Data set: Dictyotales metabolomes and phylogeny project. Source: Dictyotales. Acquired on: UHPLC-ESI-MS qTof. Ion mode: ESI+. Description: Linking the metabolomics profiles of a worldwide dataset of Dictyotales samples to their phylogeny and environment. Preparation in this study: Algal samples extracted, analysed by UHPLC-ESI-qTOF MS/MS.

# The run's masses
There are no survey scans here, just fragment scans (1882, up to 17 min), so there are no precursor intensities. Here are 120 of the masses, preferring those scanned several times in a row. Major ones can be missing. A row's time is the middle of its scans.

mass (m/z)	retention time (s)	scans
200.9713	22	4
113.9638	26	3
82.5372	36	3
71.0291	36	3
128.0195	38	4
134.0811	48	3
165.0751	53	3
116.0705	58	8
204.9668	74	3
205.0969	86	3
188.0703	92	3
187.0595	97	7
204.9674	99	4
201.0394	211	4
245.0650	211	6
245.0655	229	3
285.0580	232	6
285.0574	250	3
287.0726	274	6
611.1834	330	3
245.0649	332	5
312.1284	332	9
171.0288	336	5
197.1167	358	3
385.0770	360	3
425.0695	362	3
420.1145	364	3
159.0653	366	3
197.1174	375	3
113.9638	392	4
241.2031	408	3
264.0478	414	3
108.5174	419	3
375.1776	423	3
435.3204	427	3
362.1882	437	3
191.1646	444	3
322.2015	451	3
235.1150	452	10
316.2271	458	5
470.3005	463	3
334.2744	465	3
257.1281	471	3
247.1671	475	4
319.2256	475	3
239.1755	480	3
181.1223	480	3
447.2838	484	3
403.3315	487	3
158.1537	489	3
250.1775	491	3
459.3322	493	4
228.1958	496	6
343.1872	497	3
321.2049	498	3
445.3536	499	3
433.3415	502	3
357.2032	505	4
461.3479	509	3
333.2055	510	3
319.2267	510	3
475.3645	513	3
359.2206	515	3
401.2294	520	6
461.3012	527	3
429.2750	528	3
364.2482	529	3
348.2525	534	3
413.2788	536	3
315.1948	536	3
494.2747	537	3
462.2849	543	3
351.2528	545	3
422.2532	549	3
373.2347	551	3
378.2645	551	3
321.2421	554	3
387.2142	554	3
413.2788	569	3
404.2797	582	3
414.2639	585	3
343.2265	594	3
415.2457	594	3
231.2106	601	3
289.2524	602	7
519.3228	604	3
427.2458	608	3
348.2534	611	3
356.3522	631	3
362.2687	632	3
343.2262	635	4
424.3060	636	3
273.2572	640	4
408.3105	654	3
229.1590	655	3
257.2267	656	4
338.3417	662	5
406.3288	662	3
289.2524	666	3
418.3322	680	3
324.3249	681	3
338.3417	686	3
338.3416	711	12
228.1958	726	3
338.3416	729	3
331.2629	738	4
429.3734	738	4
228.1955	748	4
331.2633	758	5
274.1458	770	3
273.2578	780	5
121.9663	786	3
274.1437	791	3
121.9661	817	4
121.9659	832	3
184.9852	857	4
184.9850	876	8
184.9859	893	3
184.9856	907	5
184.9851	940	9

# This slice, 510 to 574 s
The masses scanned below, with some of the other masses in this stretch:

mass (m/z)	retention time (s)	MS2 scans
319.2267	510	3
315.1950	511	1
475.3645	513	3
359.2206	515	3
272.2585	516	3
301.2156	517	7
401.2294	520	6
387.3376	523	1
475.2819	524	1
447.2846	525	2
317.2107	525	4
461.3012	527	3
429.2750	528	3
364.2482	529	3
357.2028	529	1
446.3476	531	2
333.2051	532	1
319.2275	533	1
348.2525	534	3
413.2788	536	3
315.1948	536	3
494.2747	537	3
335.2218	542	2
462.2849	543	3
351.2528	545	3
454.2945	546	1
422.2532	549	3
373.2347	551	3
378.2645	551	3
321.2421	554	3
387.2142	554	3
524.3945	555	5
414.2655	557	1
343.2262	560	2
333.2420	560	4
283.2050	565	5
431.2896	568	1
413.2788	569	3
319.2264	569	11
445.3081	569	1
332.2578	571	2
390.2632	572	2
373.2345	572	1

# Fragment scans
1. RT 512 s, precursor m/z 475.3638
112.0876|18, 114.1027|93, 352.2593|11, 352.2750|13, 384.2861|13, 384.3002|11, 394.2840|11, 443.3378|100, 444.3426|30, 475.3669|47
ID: Mass differences fit CH4O to 443.3378, C3H9NO2 to 384.3002. Candidate ion formulas, none certain: C27H47N4O3+, score 0.09. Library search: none.

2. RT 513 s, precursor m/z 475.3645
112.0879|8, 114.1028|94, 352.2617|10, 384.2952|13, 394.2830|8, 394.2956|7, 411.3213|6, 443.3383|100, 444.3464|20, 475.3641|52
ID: Mass differences fit CH4O to 443.3383. No confident formula. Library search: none.

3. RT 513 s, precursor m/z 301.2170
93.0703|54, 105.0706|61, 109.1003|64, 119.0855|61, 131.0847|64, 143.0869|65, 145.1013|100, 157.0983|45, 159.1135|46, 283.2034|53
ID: The ion is C20H29O2+. Estimated probability 0.93.

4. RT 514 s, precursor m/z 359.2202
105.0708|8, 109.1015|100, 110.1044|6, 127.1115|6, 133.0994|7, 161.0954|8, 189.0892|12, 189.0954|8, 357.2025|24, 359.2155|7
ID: Fragment formulas: 161.0954 C11H13O+, 109.1015 C8H13+, 105.0708 C8H9+. The ion is C22H31O4+. Estimated probability 1.00.

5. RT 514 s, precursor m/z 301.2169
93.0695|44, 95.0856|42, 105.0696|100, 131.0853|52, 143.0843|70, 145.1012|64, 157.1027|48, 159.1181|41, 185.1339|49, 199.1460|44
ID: The ion is C20H29O2+. This scan alone may not settle the call.

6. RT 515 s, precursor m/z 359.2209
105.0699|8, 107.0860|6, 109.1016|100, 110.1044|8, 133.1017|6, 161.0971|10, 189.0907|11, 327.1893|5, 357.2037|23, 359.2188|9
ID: Fragment formulas: 189.0907 C12H13O2+, 109.1016 C8H13+. The ion is C22H31O4+. Estimated probability 1.00.

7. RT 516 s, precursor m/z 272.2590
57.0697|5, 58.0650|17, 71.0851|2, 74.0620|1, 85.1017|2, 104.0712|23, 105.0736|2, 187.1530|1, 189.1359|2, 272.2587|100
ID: [M+H]+ of C16H33NO2; probably 2-(Dodecyldimethylammonio)acetate, CCCCCCCCCCCC[N+](C)(C)CC(=O)[O-] or a near isomer. Estimated probability 0.79. Class: Carboxylic acids and derivatives.

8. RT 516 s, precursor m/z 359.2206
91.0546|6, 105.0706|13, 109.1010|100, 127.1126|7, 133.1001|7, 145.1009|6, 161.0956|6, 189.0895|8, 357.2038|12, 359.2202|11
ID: Peaks explained: 109.1010 C8H13+, 105.0706 C8H9+. The ion is C22H31O4+. Estimated probability 1.00.

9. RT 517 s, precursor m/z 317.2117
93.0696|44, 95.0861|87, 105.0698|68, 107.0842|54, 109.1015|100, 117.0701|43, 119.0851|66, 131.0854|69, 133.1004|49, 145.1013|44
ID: The ion is C20H29O3+. Estimated probability 1.00.
Candidates for C20H28O3 [M+H]+, with the chance of each: hydroxyretinoate, CC(C=CC1=C(C)C(O)CCC1(C)C)=CC=CC(C)=CC(=O)O 0.10; 18-hydroxyretinoate, CC(C=CC1=C(CO)CCCC1(C)C)=CC=CC(C)=CC(=O)O 0.04; not listed 0.86

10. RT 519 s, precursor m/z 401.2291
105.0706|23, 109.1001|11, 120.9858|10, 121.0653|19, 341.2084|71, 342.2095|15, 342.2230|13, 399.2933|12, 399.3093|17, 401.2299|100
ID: Fragment formulas: 341.2084 C20H30NaO3+, 105.0706 C8H9+. The ion is C22H34NaO5+. Estimated probability 0.96.

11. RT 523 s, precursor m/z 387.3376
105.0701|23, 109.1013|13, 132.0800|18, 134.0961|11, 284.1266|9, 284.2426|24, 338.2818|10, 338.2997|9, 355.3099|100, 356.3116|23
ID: Fragments with one fitting formula: 134.0961 C9H12N+, 132.0800 C9H10N+, 109.1013 C8H13+, 105.0701 C8H9+. Candidate ion formulas, none certain: C25H43N2O+, score 0.20. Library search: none.

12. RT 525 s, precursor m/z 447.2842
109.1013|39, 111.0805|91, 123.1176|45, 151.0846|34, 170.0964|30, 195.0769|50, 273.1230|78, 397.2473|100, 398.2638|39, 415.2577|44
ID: Mass differences fit CH4O to 415.2577. Assigned ions: 397.2473 C24H33N2O3+, 111.0805 C7H11O+. Ion formula probably C25H39N2O5+. Estimated probability 0.82.

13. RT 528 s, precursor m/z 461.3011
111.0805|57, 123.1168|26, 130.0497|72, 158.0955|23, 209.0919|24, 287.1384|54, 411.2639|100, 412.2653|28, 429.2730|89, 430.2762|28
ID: Candidate ion formulas, none certain: C26H41N2O5+, score 0.65. If right, neutral C26H40N2O5, [M+H]+. Under C26H41N2O5+: assigned ions: 429.2730 C25H37N2O4+, 411.2639 C25H35N2O3+, 130.0497 C5H8NO3+. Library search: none.

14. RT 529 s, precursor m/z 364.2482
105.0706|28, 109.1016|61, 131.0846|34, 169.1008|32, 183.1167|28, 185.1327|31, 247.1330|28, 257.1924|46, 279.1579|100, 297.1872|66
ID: Peaks explained: 279.1579 C16H23O4+, 169.1008 C13H13+, 131.0846 C10H11+, 109.1016 C8H13+. Ion C21H34NO4+, likely [M+NH4]+ of C21H30O4; structure open. Estimated probability 0.94.

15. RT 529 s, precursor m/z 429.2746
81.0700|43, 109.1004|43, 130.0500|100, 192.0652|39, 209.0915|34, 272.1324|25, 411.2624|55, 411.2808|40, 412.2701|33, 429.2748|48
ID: Fragment formulas: 411.2624 C25H35N2O3+, 130.0500 C5H8NO3+, 109.1004 C8H13+, 81.0700 C6H9+. Ion formula probably C25H37N2O4+. Estimated probability 0.59.

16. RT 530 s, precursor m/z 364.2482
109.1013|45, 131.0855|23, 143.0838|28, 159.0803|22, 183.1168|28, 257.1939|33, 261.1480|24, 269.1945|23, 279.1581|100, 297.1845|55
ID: Assigned product ions: 297.1845 C20H25O2+, 279.1581 C16H23O4+, 183.1168 C14H15+, 109.1013 C8H13+. Ion C21H34NO4+, likely [M+NH4]+ of C21H30O4; structure open. Estimated probability 0.95.

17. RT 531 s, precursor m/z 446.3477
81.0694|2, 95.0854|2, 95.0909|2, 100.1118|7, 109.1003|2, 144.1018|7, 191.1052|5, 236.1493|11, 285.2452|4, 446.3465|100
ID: Assigned product ions: 236.1493 C10H22NO5+, 144.1018 C7H14NO2+. LDGTS 14:0, C24H47NO6, [M+H]+; lyso-DGTS or lyso-DGTA betaine lipid by its class-specific fragments.

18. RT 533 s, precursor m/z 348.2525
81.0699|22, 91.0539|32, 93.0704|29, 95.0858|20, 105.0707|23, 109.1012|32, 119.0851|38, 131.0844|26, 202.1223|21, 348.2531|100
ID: The ion is C21H34NO3+. Estimated probability 1.00.

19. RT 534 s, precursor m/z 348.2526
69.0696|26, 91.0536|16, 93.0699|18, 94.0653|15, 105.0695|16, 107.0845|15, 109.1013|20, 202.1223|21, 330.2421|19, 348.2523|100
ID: Assigned product ions: 202.1223 C13H16NO+, 109.1013 C8H13+, 69.0696 C5H9+. The ion is C21H34NO3+. Estimated probability 1.00.

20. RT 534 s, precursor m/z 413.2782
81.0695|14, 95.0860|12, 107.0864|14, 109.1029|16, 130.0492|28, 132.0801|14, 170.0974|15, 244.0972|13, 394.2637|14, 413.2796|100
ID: Fragments with one fitting formula: 170.0974 C12H12N+, 132.0801 C9H10N+, 130.0492 C5H8NO3+, 107.0864 C8H11+, 81.0695 C6H9+. No confident formula. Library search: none.

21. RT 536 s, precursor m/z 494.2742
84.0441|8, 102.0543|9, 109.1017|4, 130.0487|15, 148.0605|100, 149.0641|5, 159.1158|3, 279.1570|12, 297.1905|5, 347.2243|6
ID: Fragment formulas: 297.1905 C13H29O7+, 148.0605 C5H10NO4+, 102.0543 C4H8NO2+, 84.0441 C4H6NO+. Ion formula probably C26H40NO8+. Estimated probability 0.70.

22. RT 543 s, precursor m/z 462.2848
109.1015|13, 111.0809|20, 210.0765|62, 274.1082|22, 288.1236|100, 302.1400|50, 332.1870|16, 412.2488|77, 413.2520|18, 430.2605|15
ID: Mass differences fit CH4O to 430.2605. Assigned product ions: 412.2488 C25H34NO4+, 302.1400 C17H20NO4+, 288.1236 C16H18NO4+, 274.1082 C15H16NO4+, 210.0765 C10H12NO4+, 111.0809 C7H11O+. Ion C26H40NO6+, likely [M+H]+ of C26H39NO6; structure open. Estimated probability 0.78.

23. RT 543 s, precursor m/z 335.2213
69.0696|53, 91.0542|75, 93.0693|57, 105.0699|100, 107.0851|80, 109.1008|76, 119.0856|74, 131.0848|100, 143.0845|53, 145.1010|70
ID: Fragments: 131.0848 C10H11+, 109.1008 C8H13+, 107.0851 C8H11+, 105.0699 C8H9+. Ion C20H31O4+, likely [M+H]+ of C20H30O4; structure open. Estimated probability 0.84.

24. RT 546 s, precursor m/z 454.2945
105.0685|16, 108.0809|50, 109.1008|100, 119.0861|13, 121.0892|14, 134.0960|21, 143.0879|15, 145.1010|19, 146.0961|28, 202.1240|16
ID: Fragments with one fitting formula: 146.0961 C10H12N+, 145.1010 C11H13+, 134.0960 C9H12N+, 109.1008 C8H13+, 108.0809 C7H10N+. No confident formula. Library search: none.

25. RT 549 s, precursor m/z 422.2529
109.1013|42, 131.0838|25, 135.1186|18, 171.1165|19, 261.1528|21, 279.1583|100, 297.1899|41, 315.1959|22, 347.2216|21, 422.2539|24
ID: Peaks explained: 347.2216 C21H31O4+, 315.1959 C20H27O3+, 279.1583 C16H23O4+, 171.1165 C13H15+, 109.1013 C8H13+. The ion is C23H36NO6+. Estimated probability 0.97.

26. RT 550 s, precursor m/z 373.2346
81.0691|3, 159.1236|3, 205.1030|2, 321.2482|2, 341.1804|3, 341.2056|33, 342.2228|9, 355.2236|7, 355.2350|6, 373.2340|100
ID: Mass differences fit H2O to 355.2236. Fragment formulas: 355.2236 C21H32NaO3+, 81.0691 C6H9+. Ion formula probably C21H34NaO4+.

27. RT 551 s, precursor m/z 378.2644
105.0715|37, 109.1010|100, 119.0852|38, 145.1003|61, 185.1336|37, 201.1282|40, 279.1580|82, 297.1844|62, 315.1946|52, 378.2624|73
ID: Assigned ions: 315.1946 C20H27O3+, 297.1844 C20H25O2+, 279.1580 C16H23O4+, 201.1282 C14H17O+, 145.1003 C11H13+, 109.1010 C8H13+. The ion is C22H36NO4+. Estimated probability 0.99.

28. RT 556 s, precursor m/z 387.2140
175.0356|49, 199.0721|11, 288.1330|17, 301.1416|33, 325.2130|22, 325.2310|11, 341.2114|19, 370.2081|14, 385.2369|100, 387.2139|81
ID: Fragment formulas: 325.2130 C20H30NaO2+, 199.0721 C11H12NaO2+, 175.0356 C8H8NaO3+. Ion formula probably C21H32NaO5+.

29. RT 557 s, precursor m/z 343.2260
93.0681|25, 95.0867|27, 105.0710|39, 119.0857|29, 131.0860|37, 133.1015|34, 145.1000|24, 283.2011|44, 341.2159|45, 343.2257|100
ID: Peaks explained: 133.1015 C10H13+, 131.0860 C10H11+, 119.0857 C9H11+. The ion is C22H31O3+.

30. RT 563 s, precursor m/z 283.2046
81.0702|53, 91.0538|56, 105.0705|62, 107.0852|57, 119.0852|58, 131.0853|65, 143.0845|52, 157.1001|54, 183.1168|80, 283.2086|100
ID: Candidate ion formulas, none certain: C20H27O+, score 0.89. Under C20H27O+: fragment formulas: 183.1168 C14H15+, 131.0853 C10H11+, 119.0852 C9H11+, 107.0852 C8H11+, 105.0705 C8H9+, 91.0538 C7H7+. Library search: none.

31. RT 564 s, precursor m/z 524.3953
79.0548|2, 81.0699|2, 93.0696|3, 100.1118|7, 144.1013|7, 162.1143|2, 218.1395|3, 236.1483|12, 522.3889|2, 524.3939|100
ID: Assigned ions: 236.1483 C10H22NO5+, 144.1013 C7H14NO2+, 100.1118 C6H14N+, 93.0696 C7H9+. [M+H]+ of LDGTS 20:3, C30H53NO6 (rule-based lipid annotation).

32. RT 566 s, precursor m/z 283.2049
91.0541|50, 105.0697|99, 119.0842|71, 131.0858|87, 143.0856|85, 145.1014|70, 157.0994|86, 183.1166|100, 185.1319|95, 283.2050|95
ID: Fragment formulas: 185.1319 C14H17+, 183.1166 C14H15+, 105.0697 C8H9+. The ion is C20H27O+. Estimated probability 1.00.
Candidates for C20H28O2 [M+H-H2O]+, with the chance of each: 11-cis-3-hydroxyretinal, CC(C=CC=C(C)C=CC1=C(C)CC(O)CC1(C)C)=CC=O 0.14; not listed 0.86

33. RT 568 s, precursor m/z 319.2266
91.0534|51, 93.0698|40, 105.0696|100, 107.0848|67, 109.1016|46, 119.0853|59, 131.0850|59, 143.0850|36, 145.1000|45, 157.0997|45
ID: Fragment formulas: 131.0850 C10H11+, 119.0853 C9H11+, 109.1016 C8H13+, 107.0848 C8H11+, 105.0696 C8H9+, 91.0534 C7H7+. Ion C20H31O3+, likely [M+H]+ of C20H30O3; structure open. Estimated probability 0.86.

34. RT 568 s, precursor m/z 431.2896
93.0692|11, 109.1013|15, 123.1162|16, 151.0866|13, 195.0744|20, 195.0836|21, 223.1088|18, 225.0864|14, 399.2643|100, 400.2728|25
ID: Mass differences fit CH4O to 399.2643. Fragment formulas: 399.2643 C24H35N2O3+, 223.1088 C11H15N2O3+. Ion C25H39N2O4+, likely [M+H]+ of C25H38N2O4; structure open. Estimated probability 0.73.

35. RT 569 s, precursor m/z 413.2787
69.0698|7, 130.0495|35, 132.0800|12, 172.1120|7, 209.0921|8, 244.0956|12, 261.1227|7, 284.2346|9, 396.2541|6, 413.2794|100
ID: Mass differences fit NH3 to 396.2541. Ion formula probably C25H37N2O3+. This ion alone may not settle the call. Estimated probability 0.73.

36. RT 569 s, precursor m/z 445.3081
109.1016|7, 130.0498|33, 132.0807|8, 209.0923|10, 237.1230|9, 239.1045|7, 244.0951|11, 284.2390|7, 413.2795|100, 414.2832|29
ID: Fragments with one fitting formula: 132.0807 C9H10N+, 130.0498 C5H8NO3+, 109.1016 C8H13+. No confident formula. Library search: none.

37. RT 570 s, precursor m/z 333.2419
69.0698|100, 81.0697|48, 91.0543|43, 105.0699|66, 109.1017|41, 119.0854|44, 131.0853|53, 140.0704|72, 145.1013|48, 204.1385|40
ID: Peaks explained: 105.0699 C8H9+, 69.0698 C5H9+. The ion is C21H33O3+. Estimated probability 1.00.

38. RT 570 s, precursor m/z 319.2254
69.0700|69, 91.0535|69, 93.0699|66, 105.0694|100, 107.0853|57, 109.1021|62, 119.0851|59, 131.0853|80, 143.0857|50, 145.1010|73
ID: Assigned ions: 145.1010 C11H13+, 131.0853 C10H11+, 105.0694 C8H9+, 93.0699 C7H9+, 91.0535 C7H7+, 69.0700 C5H9+. Ion C20H31O3+, likely [M+H]+ of C20H30O3; structure open. Estimated probability 0.87.

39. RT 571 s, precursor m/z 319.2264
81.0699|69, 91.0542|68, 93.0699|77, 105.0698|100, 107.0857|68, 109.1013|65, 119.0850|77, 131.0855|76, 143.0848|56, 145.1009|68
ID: Assigned ions: 119.0850 C9H11+, 105.0698 C8H9+. Ion C20H31O3+, likely [M+H]+ of C20H30O3; structure open. Estimated probability 0.87.

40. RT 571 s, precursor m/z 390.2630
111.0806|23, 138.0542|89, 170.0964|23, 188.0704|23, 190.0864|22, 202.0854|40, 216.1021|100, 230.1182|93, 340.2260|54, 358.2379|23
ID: Assigned ions: 230.1182 C14H16NO2+, 216.1021 C13H14NO2+, 138.0542 C7H8NO2+. Ion C23H36NO4+, likely [M+H]+ of C23H35NO4; structure open. Estimated probability 0.95.

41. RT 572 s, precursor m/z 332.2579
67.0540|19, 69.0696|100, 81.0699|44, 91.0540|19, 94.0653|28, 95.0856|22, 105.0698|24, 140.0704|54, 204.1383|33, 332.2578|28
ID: Ion C21H34NO2+, likely [M+H]+ of C21H33NO2; structure open. Estimated probability 0.86.

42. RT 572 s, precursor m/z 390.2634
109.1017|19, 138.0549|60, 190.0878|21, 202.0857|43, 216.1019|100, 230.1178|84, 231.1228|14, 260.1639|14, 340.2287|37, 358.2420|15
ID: Assigned product ions: 340.2287 C22H30NO2+, 230.1178 C14H16NO2+, 216.1019 C13H14NO2+, 202.0857 C12H12NO2+, 138.0549 C7H8NO2+, 109.1017 C8H13+. Ion C23H36NO4+, likely [M+H]+ of C23H35NO4; structure open. Estimated probability 0.96.

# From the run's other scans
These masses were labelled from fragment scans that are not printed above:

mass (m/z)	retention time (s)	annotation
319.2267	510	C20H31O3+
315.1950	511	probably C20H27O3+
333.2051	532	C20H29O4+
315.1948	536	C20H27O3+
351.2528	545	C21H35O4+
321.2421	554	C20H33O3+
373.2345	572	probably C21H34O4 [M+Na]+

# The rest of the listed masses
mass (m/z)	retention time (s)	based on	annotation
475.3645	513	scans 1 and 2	not assigned
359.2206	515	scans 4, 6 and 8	C22H31O4+
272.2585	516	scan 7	likely 2-(Dodecyldimethylammonio)acetate or an isomer, C16H33NO2 [M+H]+, usually a lab contaminant
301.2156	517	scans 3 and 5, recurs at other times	C20H29O2+ (perhaps background, or a peak's tail)
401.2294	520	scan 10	C22H34NaO5+
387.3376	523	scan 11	not assigned
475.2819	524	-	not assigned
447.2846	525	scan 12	tentatively C25H39N2O5+
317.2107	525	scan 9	C20H29O3+
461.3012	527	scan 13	not assigned
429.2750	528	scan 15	tentatively C25H37N2O4+
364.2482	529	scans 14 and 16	probably C21H30O4 [M+NH4]+
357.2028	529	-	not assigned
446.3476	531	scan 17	LDGTS 14:0, C24H47NO6 [M+H]+
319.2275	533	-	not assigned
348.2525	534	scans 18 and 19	C21H34NO3+
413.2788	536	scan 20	not assigned
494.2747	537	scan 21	tentatively C26H40NO8+
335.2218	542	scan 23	probably C20H30O4 [M+H]+
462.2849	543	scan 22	probably C26H39NO6 [M+H]+
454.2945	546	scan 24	not assigned
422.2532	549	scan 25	C23H36NO6+
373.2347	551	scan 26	tentatively C21H34NaO4+
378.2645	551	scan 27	C22H36NO4+
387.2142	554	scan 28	tentatively C21H32NaO5+
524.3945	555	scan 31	LDGTS 20:3, C30H53NO6 [M+H]+
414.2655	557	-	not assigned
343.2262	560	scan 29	probably C22H31O3+
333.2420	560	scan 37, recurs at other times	C21H33O3+ (perhaps background, or a peak's tail)
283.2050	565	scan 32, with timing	probably [M+H-2H2O]+ of the molecule that gives 319.2264 (C20H30O3)
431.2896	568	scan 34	probably C25H38N2O4 [M+H]+
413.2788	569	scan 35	tentatively C25H37N2O3+
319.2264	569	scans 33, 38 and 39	probably C20H30O3 [M+H]+
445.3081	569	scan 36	not assigned
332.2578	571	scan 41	probably C21H33NO2 [M+H]+
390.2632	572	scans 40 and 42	probably C23H35NO4 [M+H]+

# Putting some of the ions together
- At 569 s, 2 masses probably come from one molecule, C20H30O3: 319.2264 [M+H]+ and 283.2050 [M+H-2H2O]+.